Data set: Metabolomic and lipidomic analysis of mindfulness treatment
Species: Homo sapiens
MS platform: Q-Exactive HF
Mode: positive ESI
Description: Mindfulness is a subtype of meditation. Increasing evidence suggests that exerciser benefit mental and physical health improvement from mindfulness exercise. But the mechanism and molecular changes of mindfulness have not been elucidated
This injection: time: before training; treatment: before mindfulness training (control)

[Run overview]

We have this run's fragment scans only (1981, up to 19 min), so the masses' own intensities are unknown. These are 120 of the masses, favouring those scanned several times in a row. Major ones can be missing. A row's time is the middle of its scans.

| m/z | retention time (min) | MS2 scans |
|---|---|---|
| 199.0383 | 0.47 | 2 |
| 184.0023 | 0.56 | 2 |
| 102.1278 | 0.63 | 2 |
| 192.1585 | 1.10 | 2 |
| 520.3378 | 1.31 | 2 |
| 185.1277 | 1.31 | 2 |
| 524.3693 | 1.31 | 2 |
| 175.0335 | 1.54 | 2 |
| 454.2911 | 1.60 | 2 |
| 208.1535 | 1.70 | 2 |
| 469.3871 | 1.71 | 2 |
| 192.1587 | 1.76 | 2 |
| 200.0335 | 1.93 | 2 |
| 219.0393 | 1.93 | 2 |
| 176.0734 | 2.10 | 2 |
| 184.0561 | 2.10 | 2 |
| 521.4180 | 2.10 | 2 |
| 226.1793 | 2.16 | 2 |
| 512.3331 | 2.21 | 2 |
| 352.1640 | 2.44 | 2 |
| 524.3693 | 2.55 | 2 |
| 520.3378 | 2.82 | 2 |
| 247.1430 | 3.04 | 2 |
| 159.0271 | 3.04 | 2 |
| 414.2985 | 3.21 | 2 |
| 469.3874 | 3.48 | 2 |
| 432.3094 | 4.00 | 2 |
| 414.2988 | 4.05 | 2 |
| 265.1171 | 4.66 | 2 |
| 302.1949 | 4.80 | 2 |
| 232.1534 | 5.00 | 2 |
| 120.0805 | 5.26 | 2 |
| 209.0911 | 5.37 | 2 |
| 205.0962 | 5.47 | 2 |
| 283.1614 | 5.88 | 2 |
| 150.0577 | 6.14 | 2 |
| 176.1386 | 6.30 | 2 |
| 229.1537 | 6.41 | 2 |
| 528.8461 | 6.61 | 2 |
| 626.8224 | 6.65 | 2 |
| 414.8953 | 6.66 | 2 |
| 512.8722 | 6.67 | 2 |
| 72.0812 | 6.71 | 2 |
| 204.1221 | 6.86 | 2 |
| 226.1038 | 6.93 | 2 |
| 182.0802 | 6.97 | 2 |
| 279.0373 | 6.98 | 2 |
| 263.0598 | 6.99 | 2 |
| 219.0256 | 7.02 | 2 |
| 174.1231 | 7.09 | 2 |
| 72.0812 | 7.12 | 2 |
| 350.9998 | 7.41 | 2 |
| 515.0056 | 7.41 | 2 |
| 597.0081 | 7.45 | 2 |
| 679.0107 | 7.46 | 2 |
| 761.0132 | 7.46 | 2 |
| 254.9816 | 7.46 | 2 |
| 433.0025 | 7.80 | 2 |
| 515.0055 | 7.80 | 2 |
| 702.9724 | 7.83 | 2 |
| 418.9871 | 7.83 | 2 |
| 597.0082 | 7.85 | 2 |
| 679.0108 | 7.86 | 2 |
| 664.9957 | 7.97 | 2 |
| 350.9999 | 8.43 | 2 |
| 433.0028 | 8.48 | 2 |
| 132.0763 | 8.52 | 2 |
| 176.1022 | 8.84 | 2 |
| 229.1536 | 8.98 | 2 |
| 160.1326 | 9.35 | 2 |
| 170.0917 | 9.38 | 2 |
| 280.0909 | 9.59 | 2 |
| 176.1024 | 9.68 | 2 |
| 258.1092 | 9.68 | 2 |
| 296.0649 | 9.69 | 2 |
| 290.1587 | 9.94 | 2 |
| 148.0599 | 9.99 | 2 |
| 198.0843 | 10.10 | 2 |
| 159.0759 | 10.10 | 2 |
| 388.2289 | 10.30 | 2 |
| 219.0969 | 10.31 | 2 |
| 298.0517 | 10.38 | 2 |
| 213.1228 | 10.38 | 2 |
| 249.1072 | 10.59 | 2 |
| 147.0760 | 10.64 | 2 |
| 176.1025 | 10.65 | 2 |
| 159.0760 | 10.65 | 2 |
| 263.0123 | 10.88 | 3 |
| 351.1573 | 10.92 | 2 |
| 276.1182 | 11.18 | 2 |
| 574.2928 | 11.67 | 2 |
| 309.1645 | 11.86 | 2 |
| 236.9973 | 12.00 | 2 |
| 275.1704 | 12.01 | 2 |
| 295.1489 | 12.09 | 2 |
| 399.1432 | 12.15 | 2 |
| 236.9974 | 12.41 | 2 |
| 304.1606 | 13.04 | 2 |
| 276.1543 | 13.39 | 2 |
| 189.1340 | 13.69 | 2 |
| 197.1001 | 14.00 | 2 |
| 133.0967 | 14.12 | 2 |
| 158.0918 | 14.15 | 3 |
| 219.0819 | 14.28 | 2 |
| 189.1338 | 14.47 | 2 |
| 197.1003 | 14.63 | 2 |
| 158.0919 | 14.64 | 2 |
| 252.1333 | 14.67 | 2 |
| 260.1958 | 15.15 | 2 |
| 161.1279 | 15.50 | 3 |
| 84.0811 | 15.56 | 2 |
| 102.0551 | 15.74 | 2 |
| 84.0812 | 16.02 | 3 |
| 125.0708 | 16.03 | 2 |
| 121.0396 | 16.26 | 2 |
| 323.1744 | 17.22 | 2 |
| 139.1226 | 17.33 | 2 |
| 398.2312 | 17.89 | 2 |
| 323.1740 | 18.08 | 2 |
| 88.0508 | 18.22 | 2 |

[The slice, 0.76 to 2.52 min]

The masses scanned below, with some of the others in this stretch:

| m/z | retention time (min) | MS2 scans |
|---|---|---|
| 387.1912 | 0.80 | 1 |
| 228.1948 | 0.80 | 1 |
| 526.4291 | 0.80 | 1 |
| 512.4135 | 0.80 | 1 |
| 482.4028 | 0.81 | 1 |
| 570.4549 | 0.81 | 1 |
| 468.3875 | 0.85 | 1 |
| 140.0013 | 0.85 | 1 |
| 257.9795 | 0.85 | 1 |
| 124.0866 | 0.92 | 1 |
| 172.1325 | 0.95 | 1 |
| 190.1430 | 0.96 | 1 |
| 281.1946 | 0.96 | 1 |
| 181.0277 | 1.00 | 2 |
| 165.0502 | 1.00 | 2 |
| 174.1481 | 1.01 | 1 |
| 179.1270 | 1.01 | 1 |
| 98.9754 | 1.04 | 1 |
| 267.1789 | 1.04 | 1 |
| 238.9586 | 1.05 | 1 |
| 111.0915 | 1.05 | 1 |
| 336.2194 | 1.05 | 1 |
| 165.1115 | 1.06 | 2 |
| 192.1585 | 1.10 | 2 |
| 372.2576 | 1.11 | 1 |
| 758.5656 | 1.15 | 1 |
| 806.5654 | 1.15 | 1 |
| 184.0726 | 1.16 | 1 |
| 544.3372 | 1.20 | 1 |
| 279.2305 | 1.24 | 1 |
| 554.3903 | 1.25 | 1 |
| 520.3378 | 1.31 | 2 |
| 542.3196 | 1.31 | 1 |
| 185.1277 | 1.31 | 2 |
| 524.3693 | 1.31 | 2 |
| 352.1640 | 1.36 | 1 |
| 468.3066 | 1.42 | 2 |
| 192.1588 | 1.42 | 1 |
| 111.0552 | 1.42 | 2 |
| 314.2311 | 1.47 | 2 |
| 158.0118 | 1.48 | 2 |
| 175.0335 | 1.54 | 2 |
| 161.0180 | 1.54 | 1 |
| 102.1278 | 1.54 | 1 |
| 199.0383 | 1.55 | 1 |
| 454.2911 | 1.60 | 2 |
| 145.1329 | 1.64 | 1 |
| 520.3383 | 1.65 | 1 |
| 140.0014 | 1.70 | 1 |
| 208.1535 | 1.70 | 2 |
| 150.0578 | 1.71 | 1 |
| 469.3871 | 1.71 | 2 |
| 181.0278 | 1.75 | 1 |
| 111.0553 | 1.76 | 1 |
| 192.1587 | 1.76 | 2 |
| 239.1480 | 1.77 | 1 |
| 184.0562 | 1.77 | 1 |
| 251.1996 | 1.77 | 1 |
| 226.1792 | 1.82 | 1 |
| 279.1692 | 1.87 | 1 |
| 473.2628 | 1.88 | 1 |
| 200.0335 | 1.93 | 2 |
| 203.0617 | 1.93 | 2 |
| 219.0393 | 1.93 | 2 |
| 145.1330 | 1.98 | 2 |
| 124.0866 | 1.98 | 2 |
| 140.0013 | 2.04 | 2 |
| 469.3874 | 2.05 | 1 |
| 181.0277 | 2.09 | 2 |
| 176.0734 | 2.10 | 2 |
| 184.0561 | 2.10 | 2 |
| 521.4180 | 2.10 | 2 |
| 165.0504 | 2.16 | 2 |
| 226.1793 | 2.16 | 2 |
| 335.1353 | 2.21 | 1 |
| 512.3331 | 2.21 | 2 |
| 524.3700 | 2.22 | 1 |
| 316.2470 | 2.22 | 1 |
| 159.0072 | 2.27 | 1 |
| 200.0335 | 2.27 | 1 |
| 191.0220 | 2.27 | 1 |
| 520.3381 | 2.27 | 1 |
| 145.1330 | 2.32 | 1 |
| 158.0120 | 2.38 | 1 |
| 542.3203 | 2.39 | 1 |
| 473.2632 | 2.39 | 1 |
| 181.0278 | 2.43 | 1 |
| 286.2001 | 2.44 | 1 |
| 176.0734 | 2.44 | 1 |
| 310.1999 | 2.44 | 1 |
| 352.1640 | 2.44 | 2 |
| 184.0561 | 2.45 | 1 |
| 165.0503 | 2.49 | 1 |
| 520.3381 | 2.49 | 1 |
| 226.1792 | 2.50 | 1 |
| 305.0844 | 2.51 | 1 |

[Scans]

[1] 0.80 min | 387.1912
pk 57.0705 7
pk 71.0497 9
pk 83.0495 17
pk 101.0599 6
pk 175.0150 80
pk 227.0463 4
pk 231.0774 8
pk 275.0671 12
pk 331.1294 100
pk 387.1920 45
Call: Best ion formula, uncertain: C21H27N2O5+.
Peaks:
  57.0705 C4H9+
  71.0497 C4H7O+
  83.0495 C5H7O+
  101.0599 C5H9O2+
  275.0671 C13H11N2O5+
  331.1294 C17H19N2O5+
  387.1920 C21H27N2O5+ precursor

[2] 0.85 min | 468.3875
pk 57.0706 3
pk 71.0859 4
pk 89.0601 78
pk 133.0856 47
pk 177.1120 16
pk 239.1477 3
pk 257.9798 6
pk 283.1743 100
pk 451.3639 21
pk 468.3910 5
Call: C24H54NO7+; most likely C24H50O7 as [M+NH4]+. No structure assigned.
Structure candidates for C24H50O7 [M+NH4]+, most likely first:
  Hexaethylene glycol monododecyl ether, CCCCCCCCCCCCOCCOCCOCCOCCOCCOCCO, p=38%
  CCCCCCCCCCC(C)OCCOCCOCCOCCOCCOCCO (in silico), p=5%
  other, p=57%
Peaks:
  283.1743 C12H27O7+
  451.3639 C24H51O7+
  468.3910 C24H54NO7+ precursor

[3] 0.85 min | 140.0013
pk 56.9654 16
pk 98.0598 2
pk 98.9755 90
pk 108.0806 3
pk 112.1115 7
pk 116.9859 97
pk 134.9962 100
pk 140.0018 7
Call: Reads as inorganic or metal-containing ion.

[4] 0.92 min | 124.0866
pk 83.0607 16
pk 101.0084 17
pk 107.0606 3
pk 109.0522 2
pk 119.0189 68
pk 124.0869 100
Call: Best ion formula, uncertain: C6H10N3+. This spectrum alone may not be enough to confirm it.

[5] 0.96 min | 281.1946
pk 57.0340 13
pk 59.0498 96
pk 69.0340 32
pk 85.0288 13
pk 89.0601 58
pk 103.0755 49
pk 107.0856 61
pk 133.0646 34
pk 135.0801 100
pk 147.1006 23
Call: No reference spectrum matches. No confident formula. Fragments with one fitting formula: 135.0801 C9H11O+, 107.0856 C8H11+, 103.0755 C5H11O2+, 89.0601 C4H9O2+, 69.0340 C4H5O+, 57.0340 C3H5O+.

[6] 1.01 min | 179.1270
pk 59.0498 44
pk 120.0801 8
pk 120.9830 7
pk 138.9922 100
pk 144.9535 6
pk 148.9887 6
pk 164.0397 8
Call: Ion formula C8H19O4+; adduct and structure open. This scan alone may not settle the call.

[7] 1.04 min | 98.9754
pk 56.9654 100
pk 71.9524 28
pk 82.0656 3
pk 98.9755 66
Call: Reads as inorganic or metal-containing ion.

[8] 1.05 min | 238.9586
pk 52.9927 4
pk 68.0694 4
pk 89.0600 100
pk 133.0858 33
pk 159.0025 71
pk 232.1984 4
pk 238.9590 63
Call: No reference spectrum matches. No confident formula. Mass differences fit SO3 to 159.0025.

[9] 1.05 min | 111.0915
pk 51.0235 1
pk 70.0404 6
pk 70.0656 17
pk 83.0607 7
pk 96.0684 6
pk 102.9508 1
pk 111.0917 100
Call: Best ion formula, uncertain: C6H11N2+.
Peaks:
  51.0235 C4H3+
  70.0656 C4H8N+
  83.0607 C4H7N2+
  111.0917 C6H11N2+ precursor

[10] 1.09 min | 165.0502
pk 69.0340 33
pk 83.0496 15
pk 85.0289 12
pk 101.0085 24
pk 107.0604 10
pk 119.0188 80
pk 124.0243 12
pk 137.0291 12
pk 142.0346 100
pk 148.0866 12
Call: Likely magnesium adduct ion: MgC6H9N2O2+.

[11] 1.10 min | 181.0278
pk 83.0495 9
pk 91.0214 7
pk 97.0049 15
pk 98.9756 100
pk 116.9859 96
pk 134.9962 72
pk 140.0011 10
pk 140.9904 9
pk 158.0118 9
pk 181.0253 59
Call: Likely calcium adduct ion: CaC6H9N2O2+.

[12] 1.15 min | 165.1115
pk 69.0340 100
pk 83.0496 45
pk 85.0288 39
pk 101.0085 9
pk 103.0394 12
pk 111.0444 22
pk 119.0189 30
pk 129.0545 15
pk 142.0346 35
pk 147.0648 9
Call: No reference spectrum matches. Formula candidates: C7H17O4+ 0.73. The first would be C7H16O4 as [M+H]+. Under C7H17O4+: fragments: 103.0394 C4H7O3+, 85.0288 C4H5O2+, 83.0496 C5H7O+, 69.0340 C4H5O+.

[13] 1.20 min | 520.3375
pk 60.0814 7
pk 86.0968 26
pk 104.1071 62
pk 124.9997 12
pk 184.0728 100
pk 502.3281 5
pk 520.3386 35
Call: [M+H]+ of LPC 18:2, C26H50NO7P (rule-based lipid annotation).
Peaks:
  60.0814 C3H10N+
  86.0968 C5H12N+
  104.1071 C5H14NO+
  124.9997 C2H6O4P+
  184.0728 C5H15NO4P+
  502.3281 C26H49NO6P+
  520.3386 C26H51NO7P+ precursor

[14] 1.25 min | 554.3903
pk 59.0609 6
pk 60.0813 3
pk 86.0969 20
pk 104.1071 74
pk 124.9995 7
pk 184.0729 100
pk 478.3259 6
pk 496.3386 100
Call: C26H57N3O7P+; most likely C26H53N2O7P as [M+NH4]+. No structure assigned.
Peaks:
  59.0609 C2H7N2+
  86.0969 C5H12N+
  104.1071 C5H14NO+
  124.9995 C2H6O4P+
  184.0729 C5H15NO4P+
  496.3386 C24H51NO7P+

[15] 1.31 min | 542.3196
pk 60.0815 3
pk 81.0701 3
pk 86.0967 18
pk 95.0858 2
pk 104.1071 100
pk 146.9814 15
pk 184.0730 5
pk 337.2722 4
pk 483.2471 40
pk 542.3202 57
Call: Comes out with scan 13, and the two masses fit one molecule, C26H50NO7P, as [M+H]+ there and [M+Na]+ here. The ion is then C26H50NNaO7P+.
Peaks:
  86.0967 C5H12N+
  104.1071 C5H14NO+
  146.9814 C2H5NaO4P+
  337.2722 C19H38NaO3+
  483.2471 C23H41NaO7P+
  542.3202 C26H50NNaO7P+ precursor

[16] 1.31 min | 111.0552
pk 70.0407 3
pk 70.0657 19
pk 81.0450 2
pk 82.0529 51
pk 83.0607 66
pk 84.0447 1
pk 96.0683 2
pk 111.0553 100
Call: Likely Imidazole-4-acetaldehyde, O=CCc1c[nH]cn1 (C5H6N2O, [M+H]+).
Structure candidates for C5H6N2O [M+H]+, most likely first:
  Imidazole-4-acetaldehyde, O=CCc1c[nH]cn1, p=72%
  other, p=28%
Peaks:
  83.0607 C4H7N2+
  111.0553 C5H7N2O+ precursor

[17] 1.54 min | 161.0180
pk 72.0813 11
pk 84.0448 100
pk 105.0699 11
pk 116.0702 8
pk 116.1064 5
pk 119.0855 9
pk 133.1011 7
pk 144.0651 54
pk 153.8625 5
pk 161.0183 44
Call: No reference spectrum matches. No confident formula.

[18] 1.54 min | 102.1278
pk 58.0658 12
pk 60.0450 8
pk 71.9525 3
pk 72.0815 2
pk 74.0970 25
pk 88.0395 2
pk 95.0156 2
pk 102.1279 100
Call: C6H16N+; most likely C6H15N as [M+H]+. No structure assigned. Likely class: Organonitrogen compounds.
Structure candidates for C6H15N [M+H]+, most likely first:
  Triethylamine, CCN(CC)CC, p=44%
  other, p=56%
Peaks:
  58.0658 C3H8N+
  72.0815 C4H10N+
  74.0970 C4H12N+
  102.1279 C6H16N+ precursor

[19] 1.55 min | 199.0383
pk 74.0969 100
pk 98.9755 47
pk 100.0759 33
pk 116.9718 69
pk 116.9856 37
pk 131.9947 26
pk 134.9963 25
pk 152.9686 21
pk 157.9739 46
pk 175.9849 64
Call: Reads as inorganic or metal-containing ion.

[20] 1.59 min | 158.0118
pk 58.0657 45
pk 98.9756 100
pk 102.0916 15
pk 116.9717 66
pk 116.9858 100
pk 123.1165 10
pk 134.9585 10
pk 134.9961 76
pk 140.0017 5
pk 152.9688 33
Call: Reads as inorganic or metal-containing ion.

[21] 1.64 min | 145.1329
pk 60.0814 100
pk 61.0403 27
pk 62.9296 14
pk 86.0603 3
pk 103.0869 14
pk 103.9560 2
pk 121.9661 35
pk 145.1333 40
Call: Tentatively 1,3-Dipropan-2-ylurea, CC(C)NC(=O)NC(C)C or a related isomer (C7H16N2O, [M+H]+). Likely class: Organic carbonic acids and derivatives.
Structure candidates for C7H16N2O [M+H]+, most likely first:
  1,3-Dipropan-2-ylurea, CC(C)NC(=O)NC(C)C, p=40%
  other, p=60%
Peaks:
  60.0814 C3H10N+
  103.0869 C4H11N2O+
  145.1333 C7H17N2O+ precursor

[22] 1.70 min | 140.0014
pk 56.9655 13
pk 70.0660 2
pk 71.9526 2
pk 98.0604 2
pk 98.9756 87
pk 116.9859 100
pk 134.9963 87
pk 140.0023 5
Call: Reads as inorganic or metal-containing ion.

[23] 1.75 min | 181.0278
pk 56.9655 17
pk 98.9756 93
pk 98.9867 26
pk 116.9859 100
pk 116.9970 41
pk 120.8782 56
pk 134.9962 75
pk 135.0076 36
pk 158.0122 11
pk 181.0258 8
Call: Likely calcium adduct ion: CaC6H9N2O2+.

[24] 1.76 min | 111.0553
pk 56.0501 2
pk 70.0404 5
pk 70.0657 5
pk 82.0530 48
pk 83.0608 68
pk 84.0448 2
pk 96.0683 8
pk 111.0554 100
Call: Likely Imidazole-4-acetaldehyde, O=CCc1c[nH]cn1 (C5H6N2O, [M+H]+).
Structure candidates for C5H6N2O [M+H]+, most likely first:
  Imidazole-4-acetaldehyde, O=CCc1c[nH]cn1, p=81%
  other, p=19%
Peaks:
  83.0608 C4H7N2+
  111.0554 C5H7N2O+ precursor

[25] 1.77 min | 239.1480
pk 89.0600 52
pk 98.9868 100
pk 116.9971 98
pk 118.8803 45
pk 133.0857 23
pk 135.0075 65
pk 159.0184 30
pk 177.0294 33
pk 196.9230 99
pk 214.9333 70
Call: Ion formula C10H23O6+; adduct and structure open. Some main peaks are unassigned, so the spectrum may be mixed.

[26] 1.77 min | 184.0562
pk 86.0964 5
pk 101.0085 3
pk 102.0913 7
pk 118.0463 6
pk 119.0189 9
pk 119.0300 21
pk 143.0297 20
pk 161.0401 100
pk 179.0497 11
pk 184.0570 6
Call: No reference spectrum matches. No confident formula.

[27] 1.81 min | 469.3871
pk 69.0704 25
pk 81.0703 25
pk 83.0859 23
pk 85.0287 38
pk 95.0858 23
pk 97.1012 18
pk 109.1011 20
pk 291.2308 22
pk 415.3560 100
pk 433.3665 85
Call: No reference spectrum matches. Formula candidates: C28H53O5+ 0.90. The first would be C28H52O5 as [M+H]+. Under C28H53O5+: assigned product ions: 433.3665 C28H49O3+, 415.3560 C28H47O2+, 109.1011 C8H13+, 97.1012 C7H13+, 95.0858 C7H11+, 85.0287 C4H5O2+, 83.0859 C6H11+, 81.0703 C6H9+, 69.0704 C5H9+. Mass differences fit 2 H2O to 433.3665, 3 H2O to 415.3560.

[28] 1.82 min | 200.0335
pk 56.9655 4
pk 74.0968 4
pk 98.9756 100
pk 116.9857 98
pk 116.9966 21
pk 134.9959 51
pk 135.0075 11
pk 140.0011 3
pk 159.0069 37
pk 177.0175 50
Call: Likely calcium adduct ion: CaC5H10N3O3+.

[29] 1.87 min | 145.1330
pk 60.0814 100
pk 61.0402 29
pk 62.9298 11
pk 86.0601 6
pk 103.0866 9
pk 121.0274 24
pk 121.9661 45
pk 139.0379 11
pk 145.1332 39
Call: Tentatively 1,3-Dipropan-2-ylurea, CC(C)NC(=O)NC(C)C or a related isomer (C7H16N2O, [M+H]+).
Structure candidates for C7H16N2O [M+H]+, most likely first:
  1,3-Dipropan-2-ylurea, CC(C)NC(=O)NC(C)C, p=40%
  other, p=60%
Peaks:
  60.0814 C3H10N+
  86.0601 C4H8NO+
  103.0866 C4H11N2O+
  145.1332 C7H17N2O+ precursor

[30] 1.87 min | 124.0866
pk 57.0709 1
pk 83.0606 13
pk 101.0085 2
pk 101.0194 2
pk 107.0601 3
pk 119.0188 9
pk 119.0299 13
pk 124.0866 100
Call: Ion formula C6H10N3+; adduct and structure open. Possibly formed in the source.

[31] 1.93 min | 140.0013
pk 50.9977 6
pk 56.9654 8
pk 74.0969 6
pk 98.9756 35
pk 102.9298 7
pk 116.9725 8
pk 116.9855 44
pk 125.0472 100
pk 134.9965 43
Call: Reads as inorganic or metal-containing ion. This scan alone may not settle the call.

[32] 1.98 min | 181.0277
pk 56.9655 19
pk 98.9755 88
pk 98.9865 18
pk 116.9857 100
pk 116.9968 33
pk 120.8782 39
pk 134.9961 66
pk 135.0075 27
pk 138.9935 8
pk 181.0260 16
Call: Likely calcium adduct ion: CaC6H9N2O2+.

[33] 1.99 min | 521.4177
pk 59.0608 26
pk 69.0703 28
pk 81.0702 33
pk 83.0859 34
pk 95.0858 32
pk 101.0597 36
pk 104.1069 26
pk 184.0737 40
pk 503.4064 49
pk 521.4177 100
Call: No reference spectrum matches. No confident formula. Fragments with one fitting formula: 104.1069 C5H14NO+, 101.0597 C5H9O2+, 95.0858 C7H11+, 83.0859 C6H11+, 81.0702 C6H9+, 69.0703 C5H9+, 59.0608 C2H7N2+.

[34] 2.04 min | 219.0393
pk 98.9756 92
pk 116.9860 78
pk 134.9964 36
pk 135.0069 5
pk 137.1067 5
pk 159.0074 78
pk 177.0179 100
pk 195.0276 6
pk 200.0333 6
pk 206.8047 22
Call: Likely calcium adduct ion: CaC4H11N4O4+.

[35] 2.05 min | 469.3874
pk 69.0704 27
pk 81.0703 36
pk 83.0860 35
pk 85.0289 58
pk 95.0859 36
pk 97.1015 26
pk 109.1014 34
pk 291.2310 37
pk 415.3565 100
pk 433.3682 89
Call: Best ion formula, uncertain: C28H53O5+. This scan alone may not settle the call.
Peaks:
  69.0704 C5H9+
  81.0703 C6H9+
  83.0860 C6H11+
  85.0289 C4H5O2+
  95.0859 C7H11+
  97.1015 C7H13+
  109.1014 C8H13+
  415.3565 C28H47O2+
  433.3682 C28H49O3+

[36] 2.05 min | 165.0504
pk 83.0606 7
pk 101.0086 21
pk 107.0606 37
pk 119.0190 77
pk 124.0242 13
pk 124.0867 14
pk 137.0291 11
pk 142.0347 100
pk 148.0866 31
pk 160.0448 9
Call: Likely magnesium adduct ion: MgC6H9N2O2+.

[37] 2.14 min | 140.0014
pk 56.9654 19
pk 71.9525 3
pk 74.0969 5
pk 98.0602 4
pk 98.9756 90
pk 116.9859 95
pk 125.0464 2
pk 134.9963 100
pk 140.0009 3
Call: Reads as inorganic or metal-containing ion.

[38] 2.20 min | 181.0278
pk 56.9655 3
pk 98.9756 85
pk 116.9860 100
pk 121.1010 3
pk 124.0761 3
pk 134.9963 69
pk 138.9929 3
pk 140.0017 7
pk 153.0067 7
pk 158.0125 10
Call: Likely calcium adduct ion: CaC6H9N2O2+.

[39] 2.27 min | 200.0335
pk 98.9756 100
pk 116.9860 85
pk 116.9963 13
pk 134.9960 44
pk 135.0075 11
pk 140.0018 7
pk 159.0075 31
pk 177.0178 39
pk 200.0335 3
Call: Likely calcium adduct ion: CaC5H10N3O3+.

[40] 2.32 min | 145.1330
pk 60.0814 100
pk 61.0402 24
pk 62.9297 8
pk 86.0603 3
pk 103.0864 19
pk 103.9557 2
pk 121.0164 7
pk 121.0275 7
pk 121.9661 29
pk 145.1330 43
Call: Tentatively 1,3-Dipropan-2-ylurea, CC(C)NC(=O)NC(C)C or a related isomer (C7H16N2O, [M+H]+). Likely class: Organic carbonic acids and derivatives.
Structure candidates for C7H16N2O [M+H]+, most likely first:
  1,3-Dipropan-2-ylurea, CC(C)NC(=O)NC(C)C, p=40%
  other, p=60%
Peaks:
  60.0814 C3H10N+
  103.0864 C4H11N2O+
  145.1330 C7H17N2O+ precursor

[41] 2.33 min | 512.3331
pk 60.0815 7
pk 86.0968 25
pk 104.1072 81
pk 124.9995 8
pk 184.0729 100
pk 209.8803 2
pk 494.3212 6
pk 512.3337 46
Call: Tentatively the lipid LPC 16:0;O (C24H50NO8P, [M+H]+).
Peaks:
  60.0815 C3H10N+
  86.0968 C5H12N+
  104.1072 C5H14NO+
  124.9995 C2H6O4P+
  184.0729 C5H15NO4P+
  512.3337 C24H51NO8P+ precursor

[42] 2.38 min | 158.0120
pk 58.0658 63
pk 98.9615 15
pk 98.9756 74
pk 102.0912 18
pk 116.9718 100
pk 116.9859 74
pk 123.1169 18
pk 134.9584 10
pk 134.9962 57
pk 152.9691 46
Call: Reads as inorganic or metal-containing ion.

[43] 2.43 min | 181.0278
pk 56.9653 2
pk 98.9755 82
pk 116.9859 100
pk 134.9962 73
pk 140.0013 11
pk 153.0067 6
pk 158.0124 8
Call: Likely calcium adduct ion: CaC6H9N2O2+.

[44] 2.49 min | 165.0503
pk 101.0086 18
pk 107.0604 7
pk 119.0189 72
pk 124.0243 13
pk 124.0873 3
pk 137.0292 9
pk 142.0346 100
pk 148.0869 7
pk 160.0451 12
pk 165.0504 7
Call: Likely magnesium adduct ion: MgC6H9N2O2+.

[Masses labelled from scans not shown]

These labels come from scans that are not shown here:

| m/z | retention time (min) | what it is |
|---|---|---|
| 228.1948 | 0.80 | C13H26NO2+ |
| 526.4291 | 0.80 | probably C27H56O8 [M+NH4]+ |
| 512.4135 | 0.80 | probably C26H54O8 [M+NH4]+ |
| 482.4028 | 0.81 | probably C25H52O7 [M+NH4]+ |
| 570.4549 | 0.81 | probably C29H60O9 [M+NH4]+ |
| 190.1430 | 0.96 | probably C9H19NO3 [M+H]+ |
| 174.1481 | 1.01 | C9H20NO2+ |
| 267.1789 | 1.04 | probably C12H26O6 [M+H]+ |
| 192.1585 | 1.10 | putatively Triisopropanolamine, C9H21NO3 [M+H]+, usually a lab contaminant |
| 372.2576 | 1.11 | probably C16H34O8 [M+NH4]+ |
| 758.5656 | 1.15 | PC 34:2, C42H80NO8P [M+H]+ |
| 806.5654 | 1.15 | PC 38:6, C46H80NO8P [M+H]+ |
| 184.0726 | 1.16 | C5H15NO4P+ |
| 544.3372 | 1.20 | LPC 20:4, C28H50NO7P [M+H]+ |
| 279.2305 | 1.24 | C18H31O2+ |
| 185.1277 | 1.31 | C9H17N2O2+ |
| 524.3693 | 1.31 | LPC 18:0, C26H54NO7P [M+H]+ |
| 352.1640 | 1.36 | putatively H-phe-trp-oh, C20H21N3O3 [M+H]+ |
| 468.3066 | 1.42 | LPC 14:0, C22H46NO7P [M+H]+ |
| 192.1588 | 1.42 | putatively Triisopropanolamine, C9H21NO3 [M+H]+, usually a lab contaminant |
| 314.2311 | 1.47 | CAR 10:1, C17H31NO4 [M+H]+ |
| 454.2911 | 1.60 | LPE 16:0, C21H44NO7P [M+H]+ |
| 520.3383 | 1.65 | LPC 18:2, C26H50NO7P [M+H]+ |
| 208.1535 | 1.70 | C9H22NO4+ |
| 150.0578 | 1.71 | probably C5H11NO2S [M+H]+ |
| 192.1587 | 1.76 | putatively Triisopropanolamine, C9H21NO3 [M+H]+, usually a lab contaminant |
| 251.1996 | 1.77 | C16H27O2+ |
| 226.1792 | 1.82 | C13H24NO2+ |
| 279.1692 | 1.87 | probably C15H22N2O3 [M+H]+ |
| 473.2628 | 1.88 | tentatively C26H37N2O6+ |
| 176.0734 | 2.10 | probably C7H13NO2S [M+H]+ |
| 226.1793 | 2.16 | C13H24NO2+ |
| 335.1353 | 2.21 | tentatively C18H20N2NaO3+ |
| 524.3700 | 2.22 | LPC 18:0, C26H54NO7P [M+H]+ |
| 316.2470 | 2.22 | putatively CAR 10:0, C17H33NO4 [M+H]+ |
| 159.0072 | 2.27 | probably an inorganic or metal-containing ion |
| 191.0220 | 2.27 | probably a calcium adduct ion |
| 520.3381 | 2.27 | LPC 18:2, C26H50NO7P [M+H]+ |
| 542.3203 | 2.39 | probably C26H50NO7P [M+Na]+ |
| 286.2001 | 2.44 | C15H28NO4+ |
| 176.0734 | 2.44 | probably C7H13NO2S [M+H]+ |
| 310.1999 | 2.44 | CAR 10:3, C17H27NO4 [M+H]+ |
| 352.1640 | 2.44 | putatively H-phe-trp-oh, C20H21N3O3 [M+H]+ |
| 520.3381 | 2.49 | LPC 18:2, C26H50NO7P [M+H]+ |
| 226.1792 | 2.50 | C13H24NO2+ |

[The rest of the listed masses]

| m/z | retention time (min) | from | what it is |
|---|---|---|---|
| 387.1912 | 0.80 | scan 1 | tentatively C21H27N2O5+ |
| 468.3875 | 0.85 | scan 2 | probably C24H50O7 [M+NH4]+ |
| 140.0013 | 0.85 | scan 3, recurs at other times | probably an inorganic or metal-containing ion (perhaps background, or a peak's tail) |
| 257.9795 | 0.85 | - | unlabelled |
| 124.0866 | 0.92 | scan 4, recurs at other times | tentatively C6H10N3+ (perhaps background, or a peak's tail) |
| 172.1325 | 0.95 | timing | probably [M+H-H2O]+ of the molecule that gives 190.1430 (C9H19NO3) |
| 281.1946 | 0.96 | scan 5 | unlabelled |
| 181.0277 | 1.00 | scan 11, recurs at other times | probably a calcium adduct ion (perhaps background, or a peak's tail) |
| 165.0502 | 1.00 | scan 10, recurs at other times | probably a magnesium adduct ion (perhaps background, or a peak's tail) |
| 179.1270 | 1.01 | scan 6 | probably C8H19O4+ |
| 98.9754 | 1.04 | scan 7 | probably an inorganic or metal-containing ion |
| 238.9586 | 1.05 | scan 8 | unlabelled |
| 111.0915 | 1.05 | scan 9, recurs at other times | tentatively C6H11N2+ (perhaps background, or a peak's tail) |
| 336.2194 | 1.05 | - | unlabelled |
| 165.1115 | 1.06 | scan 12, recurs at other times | unlabelled (perhaps background, or a peak's tail) |
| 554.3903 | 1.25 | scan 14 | probably C26H53N2O7P [M+NH4]+ |
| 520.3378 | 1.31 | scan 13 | LPC 18:2, C26H50NO7P [M+H]+ |
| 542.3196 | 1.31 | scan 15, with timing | probably [M+Na]+ of the molecule that gives 520.3378 (LPC 18:2) |
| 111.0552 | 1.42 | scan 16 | likely Imidazole-4-acetaldehyde, C5H6N2O [M+H]+ |
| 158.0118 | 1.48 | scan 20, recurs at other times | probably an inorganic or metal-containing ion (perhaps background, or a peak's tail) |
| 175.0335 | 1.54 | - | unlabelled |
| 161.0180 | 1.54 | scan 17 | unlabelled |
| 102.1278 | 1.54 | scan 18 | probably C6H15N [M+H]+ |
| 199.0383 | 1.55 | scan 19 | probably an inorganic or metal-containing ion |
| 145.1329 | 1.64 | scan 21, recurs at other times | tentatively 1,3-Dipropan-2-ylurea or an isomer, C7H16N2O [M+H]+, usually a lab contaminant (perhaps background, or a peak's tail) |
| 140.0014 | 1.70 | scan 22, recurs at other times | probably an inorganic or metal-containing ion (perhaps background, or a peak's tail) |
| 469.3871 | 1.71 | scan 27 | unlabelled |
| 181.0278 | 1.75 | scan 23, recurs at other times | probably a calcium adduct ion (perhaps background, or a peak's tail) |
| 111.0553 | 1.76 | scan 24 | likely Imidazole-4-acetaldehyde, C5H6N2O [M+H]+ |
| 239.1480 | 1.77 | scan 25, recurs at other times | probably C10H23O6+ (the spectrum may be mixed) (perhaps background, or a peak's tail) |
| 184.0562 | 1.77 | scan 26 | unlabelled |
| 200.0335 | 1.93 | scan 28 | probably a calcium adduct ion |
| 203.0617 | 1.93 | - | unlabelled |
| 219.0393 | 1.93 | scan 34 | probably a calcium adduct ion |
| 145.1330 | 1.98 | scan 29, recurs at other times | tentatively 1,3-Dipropan-2-ylurea or an isomer, C7H16N2O [M+H]+, usually a lab contaminant (perhaps background, or a peak's tail) |
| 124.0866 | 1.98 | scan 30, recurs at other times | probably C6H10N3+ (perhaps background, or a peak's tail) |
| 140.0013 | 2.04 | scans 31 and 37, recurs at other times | probably an inorganic or metal-containing ion (perhaps background, or a peak's tail) |
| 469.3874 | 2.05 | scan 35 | tentatively C28H53O5+ |
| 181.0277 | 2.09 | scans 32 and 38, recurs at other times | probably a calcium adduct ion (perhaps background, or a peak's tail) |
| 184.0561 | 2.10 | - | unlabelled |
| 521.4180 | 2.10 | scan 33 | unlabelled |
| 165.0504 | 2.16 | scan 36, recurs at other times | probably a magnesium adduct ion (perhaps background, or a peak's tail) |
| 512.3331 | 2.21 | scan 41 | tentatively LPC 16:0;O, C24H50NO8P [M+H]+ |
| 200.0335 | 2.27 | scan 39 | probably a calcium adduct ion |
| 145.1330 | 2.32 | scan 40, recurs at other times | tentatively 1,3-Dipropan-2-ylurea or an isomer, C7H16N2O [M+H]+, usually a lab contaminant (perhaps background, or a peak's tail) |
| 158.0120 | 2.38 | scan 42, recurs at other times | probably an inorganic or metal-containing ion (perhaps background, or a peak's tail) |
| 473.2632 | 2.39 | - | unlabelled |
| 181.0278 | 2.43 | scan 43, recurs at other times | probably a calcium adduct ion (perhaps background, or a peak's tail) |
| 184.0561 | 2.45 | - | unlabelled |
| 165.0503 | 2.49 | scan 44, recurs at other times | probably a magnesium adduct ion (perhaps background, or a peak's tail) |
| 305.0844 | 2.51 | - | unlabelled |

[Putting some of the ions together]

- At 0.96 min, 2 masses probably come from one molecule, C9H19NO3: 190.1430 [M+H]+ and 172.1325 [M+H-H2O]+.
- At 1.31 min, 2 masses probably come from one molecule, LPC 18:2 (C26H50NO7P): 520.3378 [M+H]+ and 542.3196 [M+Na]+.